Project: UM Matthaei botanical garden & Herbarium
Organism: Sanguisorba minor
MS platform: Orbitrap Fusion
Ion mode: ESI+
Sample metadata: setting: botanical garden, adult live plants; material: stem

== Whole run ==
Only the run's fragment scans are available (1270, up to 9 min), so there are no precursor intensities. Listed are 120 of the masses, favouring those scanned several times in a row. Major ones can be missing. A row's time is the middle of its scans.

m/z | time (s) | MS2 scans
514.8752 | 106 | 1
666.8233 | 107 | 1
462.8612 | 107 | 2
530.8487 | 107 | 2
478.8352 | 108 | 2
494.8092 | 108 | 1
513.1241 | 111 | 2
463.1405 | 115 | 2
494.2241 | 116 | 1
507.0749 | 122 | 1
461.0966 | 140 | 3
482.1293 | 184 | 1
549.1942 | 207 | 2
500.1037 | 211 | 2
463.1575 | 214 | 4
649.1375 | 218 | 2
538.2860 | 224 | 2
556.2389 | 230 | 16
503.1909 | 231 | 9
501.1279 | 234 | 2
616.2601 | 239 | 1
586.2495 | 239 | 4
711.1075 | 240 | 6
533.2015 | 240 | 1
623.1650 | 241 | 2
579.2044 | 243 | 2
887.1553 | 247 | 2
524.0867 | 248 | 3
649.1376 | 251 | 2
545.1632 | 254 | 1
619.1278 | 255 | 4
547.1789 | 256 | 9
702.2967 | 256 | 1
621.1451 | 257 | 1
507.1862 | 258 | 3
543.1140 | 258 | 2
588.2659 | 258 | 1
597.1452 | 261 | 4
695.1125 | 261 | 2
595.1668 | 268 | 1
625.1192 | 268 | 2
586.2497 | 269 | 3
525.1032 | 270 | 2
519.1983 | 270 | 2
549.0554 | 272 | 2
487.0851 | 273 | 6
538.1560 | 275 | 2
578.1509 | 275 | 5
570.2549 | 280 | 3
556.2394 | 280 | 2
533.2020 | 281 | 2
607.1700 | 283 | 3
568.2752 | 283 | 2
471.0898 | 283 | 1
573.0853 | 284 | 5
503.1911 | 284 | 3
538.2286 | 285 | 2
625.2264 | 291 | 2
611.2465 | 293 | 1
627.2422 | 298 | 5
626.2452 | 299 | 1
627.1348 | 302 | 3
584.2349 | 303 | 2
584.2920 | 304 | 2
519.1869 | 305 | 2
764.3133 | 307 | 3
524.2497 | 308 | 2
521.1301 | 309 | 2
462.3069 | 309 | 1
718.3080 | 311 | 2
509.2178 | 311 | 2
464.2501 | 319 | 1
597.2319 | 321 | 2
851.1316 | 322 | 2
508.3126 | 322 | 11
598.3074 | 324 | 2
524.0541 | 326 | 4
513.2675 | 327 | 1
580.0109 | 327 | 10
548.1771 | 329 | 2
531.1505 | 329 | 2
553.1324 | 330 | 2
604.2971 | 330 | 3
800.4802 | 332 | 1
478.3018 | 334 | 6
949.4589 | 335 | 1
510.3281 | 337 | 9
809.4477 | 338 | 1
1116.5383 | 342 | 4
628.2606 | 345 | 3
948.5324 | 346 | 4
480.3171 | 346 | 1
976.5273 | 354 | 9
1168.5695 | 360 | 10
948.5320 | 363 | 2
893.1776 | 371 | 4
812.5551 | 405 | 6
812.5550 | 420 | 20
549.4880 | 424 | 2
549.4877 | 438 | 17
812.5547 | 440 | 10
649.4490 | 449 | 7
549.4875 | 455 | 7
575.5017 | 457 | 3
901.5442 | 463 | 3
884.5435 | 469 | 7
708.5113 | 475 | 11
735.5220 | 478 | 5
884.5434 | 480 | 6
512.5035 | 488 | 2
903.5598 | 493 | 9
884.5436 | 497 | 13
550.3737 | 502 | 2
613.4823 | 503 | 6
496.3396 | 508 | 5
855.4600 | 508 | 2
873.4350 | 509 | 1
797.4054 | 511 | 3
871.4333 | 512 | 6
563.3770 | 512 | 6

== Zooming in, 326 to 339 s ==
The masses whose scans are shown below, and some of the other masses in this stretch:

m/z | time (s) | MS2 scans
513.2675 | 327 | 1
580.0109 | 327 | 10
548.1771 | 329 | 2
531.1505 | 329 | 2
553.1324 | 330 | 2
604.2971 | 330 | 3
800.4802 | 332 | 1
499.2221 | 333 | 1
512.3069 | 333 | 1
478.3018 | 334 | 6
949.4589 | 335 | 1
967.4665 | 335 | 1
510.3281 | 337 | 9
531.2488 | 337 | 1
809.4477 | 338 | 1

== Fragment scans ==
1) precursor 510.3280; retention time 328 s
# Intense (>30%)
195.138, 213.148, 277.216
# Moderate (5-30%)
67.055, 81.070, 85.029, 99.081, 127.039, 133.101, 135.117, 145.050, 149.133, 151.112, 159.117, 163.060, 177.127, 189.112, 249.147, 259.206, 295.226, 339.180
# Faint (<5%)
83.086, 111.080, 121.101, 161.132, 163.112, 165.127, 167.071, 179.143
C24H48NO10+; most likely C24H44O10 as [M+NH4]+. No structure assigned. (p = 0.96).
Fragment ions:
- 67.055 C5H7+
- 81.070 C6H9+
- 83.086 C6H11+
- 85.029 C4H5O2+
- 99.081 C6H11O+
- 111.080 C7H11O+
- 121.101 C9H13+
- 127.039 C6H7O3+
- 133.101 C10H13+
- 135.117 C10H15+
- 145.050 C6H9O4+
- 149.133 C11H17+
- 151.112 C10H15O+
- 159.117 C12H15+
- 161.132 C12H17+
- 163.060 C6H11O5+
- 163.112 C11H15O+
- 165.127 C11H17O+
- 167.071 C9H11O3+
- 177.127 C12H17O+
- 179.143 C12H19O+
- 189.112 C9H17O4+
- 195.138 C12H19O2+
- 213.148 C12H21O3+
- 259.206 C18H27O+
- 277.216 C18H29O2+

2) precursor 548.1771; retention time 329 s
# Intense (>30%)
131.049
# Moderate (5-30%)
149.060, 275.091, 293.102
Formula candidates: C26H30NO12+ 0.79. If C26H30NO12+: assigned ions: 293.102 C15H17O6+, 275.091 C15H15O5+, 149.060 C9H9O2+, 131.049 C9H7O+.

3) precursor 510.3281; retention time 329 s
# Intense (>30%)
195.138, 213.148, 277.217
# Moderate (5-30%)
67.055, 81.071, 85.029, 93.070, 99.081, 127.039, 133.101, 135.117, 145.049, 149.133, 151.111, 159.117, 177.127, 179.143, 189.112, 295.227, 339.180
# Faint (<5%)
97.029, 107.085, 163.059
C24H48NO10+; most likely C24H44O10 as [M+NH4]+. No structure assigned. (p = 0.95).
Fragment ions:
- 67.055 C5H7+
- 81.071 C6H9+
- 85.029 C4H5O2+
- 93.070 C7H9+
- 97.029 C5H5O2+
- 99.081 C6H11O+
- 107.085 C8H11+
- 127.039 C6H7O3+
- 133.101 C10H13+
- 135.117 C10H15+
- 145.049 C6H9O4+
- 149.133 C11H17+
- 151.111 C10H15O+
- 159.117 C12H15+
- 163.059 C6H11O5+
- 177.127 C12H17O+
- 179.143 C12H19O+
- 189.112 C9H17O4+
- 195.138 C12H19O2+
- 213.148 C12H21O3+
- 277.217 C18H29O2+

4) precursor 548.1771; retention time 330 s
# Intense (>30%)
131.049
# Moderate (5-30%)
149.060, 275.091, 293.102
Formula candidates: C26H30NO12+ 0.79. If C26H30NO12+: assigned ions: 293.102 C15H17O6+, 275.091 C15H15O5+, 149.060 C9H9O2+, 131.049 C9H7O+.

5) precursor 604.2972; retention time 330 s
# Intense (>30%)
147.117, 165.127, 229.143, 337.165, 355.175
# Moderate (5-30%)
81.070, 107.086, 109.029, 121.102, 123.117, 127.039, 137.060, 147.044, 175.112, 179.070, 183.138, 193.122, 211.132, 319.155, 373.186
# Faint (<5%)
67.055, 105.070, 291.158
Formula candidates: C28H46NO13+ 0.78. Top candidate: [M+NH4]+ of C28H42O13. If C28H46NO13+: fragments: 373.186 C18H29O8+, 355.175 C18H27O7+, 337.165 C18H25O6+, 319.155 C18H23O5+, 291.158 C17H23O4+, 229.143 C12H21O4+, 211.132 C12H19O3+, 193.122 C12H17O2+, 183.138 C11H19O2+, 179.070 C10H11O3+, 175.112 C12H15O+, 165.127 C11H17O+, 147.117 C11H15+, 147.044 C9H7O2+, 137.060 C8H9O2+, 127.039 C6H7O3+, 123.117 C9H15+, 121.102 C9H13+, 109.029 C6H5O2+, 107.086 C8H11+, 105.070 C8H9+, 81.070 C6H9+, 67.055 C5H7+.

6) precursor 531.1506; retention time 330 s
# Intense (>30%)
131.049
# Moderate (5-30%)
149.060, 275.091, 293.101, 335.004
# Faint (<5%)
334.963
Formula candidates: C21H32NaO12S+ 0.09.

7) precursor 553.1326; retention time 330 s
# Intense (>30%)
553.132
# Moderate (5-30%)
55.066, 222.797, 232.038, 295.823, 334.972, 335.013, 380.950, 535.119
Best ion formula, uncertain: C28H25O12+. A better scan would help confirm this.

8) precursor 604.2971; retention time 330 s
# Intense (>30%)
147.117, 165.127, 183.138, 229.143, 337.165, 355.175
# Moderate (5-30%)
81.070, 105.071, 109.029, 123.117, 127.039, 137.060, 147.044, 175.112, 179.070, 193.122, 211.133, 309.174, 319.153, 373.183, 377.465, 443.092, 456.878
Formula candidates: C28H46NO13+ 0.71. Top candidate: [M+NH4]+ of C28H42O13. If C28H46NO13+: assigned ions: 355.175 C18H27O7+, 337.165 C18H25O6+, 319.153 C18H23O5+, 229.143 C12H21O4+, 211.133 C12H19O3+, 193.122 C12H17O2+, 183.138 C11H19O2+, 179.070 C10H11O3+, 175.112 C12H15O+, 165.127 C11H17O+, 147.117 C11H15+, 147.044 C9H7O2+, 137.060 C8H9O2+, 127.039 C6H7O3+, 123.117 C9H15+, 109.029 C6H5O2+, 105.071 C8H9+, 81.070 C6H9+.

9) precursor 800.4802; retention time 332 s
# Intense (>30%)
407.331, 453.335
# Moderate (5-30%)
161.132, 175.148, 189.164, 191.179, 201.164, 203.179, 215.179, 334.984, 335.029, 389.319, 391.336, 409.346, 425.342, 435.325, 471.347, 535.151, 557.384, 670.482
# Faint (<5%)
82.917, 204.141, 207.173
C41H70NO14+; most likely C41H66O14 as [M+NH4]+. No structure assigned. (p = 0.96).
Fragment ions:
- 161.132 C12H17+
- 175.148 C13H19+
- 189.164 C14H21+
- 191.179 C14H23+
- 201.164 C15H21+
- 203.179 C15H23+
- 215.179 C16H23+
- 335.029 C14H9NO9+•
- 389.319 C29H41+
- 391.336 C29H43+
- 407.331 C29H43O+
- 409.346 C29H45O+
- 425.342 C29H45O2+
- 435.325 C30H43O2+
- 453.335 C30H45O3+
- 471.347 C30H47O4+
- 557.384 C34H53O6+

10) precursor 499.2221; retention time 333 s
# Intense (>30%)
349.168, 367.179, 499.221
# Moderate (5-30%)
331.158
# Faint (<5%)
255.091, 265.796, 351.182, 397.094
Formula candidates: C30H31N2O5+ 0.10. Losses from the precursor: C5H8O4 to 367.179.

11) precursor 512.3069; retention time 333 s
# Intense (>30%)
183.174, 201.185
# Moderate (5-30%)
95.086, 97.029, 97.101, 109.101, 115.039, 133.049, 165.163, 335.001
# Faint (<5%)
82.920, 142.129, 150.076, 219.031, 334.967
Best ion formula, uncertain: C23H46NO11+. (p = 0.79).
Fragment ions:
- 95.086 C7H11+
- 97.029 C5H5O2+
- 97.101 C7H13+
- 109.101 C8H13+
- 115.039 C5H7O3+
- 133.049 C5H9O4+
- 150.076 C5H12NO4+
- 165.163 C12H21+
- 183.174 C12H23O+
- 201.185 C12H25O2+

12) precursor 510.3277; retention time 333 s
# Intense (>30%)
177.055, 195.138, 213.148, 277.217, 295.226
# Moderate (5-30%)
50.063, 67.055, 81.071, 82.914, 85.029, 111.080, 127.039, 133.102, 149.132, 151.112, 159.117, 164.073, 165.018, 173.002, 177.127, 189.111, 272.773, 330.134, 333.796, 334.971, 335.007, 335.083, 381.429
C24H48NO10+; most likely C24H44O10 as [M+NH4]+. No structure assigned. (p = 0.93). Class: Fatty Acyls.
Fragment ions:
- 67.055 C5H7+
- 81.071 C6H9+
- 85.029 C4H5O2+
- 111.080 C7H11O+
- 127.039 C6H7O3+
- 133.102 C10H13+
- 149.132 C11H17+
- 151.112 C10H15O+
- 159.117 C12H15+
- 165.018 C8H5O4+
- 177.055 C10H9O3+
- 177.127 C12H17O+
- 189.111 C9H17O4+
- 195.138 C12H19O2+
- 213.148 C12H21O3+
- 277.217 C18H29O2+

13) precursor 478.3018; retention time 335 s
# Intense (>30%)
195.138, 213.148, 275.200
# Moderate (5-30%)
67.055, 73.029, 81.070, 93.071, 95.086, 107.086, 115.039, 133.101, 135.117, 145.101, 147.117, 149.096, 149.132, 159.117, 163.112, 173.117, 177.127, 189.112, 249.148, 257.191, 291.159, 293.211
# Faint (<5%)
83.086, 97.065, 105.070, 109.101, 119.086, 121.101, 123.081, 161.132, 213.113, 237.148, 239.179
C23H44NO9+; most likely C23H40O9 as [M+NH4]+. No structure assigned. (p = 0.98).
Fragment ions:
- 67.055 C5H7+
- 73.029 C3H5O2+
- 81.070 C6H9+
- 83.086 C6H11+
- 93.071 C7H9+
- 95.086 C7H11+
- 97.065 C6H9O+
- 105.070 C8H9+
- 107.086 C8H11+
- 109.101 C8H13+
- 115.039 C5H7O3+
- 119.086 C9H11+
- 121.101 C9H13+
- 123.081 C8H11O+
- 133.101 C10H13+
- 135.117 C10H15+
- 145.101 C11H13+
- 147.117 C11H15+
- 149.096 C10H13O+
- 149.132 C11H17+
- 159.117 C12H15+
- 161.132 C12H17+
- 163.112 C11H15O+
- 173.117 C9H17O3+
- 177.127 C12H17O+
- 189.112 C9H17O4+
- 195.138 C12H19O2+
- 213.113 C11H17O4+
- 213.148 C12H21O3+
- 237.148 C14H21O3+
- 239.179 C18H23+
- 249.148 C15H21O3+
- 257.191 C18H25O+

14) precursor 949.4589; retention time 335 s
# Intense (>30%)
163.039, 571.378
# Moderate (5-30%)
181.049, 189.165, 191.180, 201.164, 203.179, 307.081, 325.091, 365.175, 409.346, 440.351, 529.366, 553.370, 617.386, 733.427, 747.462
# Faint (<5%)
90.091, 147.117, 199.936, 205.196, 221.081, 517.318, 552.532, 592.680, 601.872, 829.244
Best ion formula, uncertain: C52H69O16+. (p = 0.51).
Fragment ions:
- 147.117 C11H15+
- 163.039 C9H7O3+
- 181.049 C9H9O4+
- 189.165 C14H21+
- 191.180 C14H23+
- 201.164 C15H21+
- 203.179 C15H23+
- 205.196 C15H25+
- 221.081 C12H13O4+
- 307.081 C15H15O7+
- 325.091 C15H17O8+
- 365.175 C23H25O4+
- 409.346 C29H45O+
- 517.318 C30H45O7+
- 529.366 C36H49O3+
- 553.370 C38H49O3+
- 571.378 C38H51O4+
- 617.386 C39H53O6+
- 733.427 C51H57O4+
- 747.462 C49H63O6+

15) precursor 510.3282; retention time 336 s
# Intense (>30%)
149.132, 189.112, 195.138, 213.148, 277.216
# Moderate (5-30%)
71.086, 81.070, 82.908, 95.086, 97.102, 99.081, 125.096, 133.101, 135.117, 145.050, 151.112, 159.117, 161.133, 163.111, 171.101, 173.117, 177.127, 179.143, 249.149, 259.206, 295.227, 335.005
C24H48NO10+; most likely C24H44O10 as [M+NH4]+. No structure assigned. (p = 0.95).
Fragment ions:
- 71.086 C5H11+
- 81.070 C6H9+
- 95.086 C7H11+
- 97.102 C7H13+
- 99.081 C6H11O+
- 125.096 C8H13O+
- 133.101 C10H13+
- 135.117 C10H15+
- 145.050 C6H9O4+
- 149.132 C11H17+
- 151.112 C10H15O+
- 159.117 C12H15+
- 161.133 C12H17+
- 163.111 C11H15O+
- 171.101 C9H15O3+
- 173.117 C9H17O3+
- 177.127 C12H17O+
- 179.143 C12H19O+
- 189.112 C9H17O4+
- 195.138 C12H19O2+
- 213.148 C12H21O3+
- 249.149 C15H21O3+
- 259.206 C18H27O+
- 277.216 C18H29O2+

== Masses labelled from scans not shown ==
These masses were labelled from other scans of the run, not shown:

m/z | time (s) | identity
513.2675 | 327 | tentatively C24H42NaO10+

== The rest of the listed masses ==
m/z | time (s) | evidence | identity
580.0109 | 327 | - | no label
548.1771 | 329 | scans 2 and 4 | no label
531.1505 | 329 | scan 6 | no label
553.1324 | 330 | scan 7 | tentatively C28H25O12+
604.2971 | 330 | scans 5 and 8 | no label
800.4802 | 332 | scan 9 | probably C41H66O14 [M+NH4]+
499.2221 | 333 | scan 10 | no label
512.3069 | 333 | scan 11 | tentatively C23H46NO11+
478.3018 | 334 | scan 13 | probably C23H40O9 [M+NH4]+
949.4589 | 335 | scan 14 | tentatively C52H69O16+
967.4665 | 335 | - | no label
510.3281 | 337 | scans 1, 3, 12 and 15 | probably C24H44O10 [M+NH4]+
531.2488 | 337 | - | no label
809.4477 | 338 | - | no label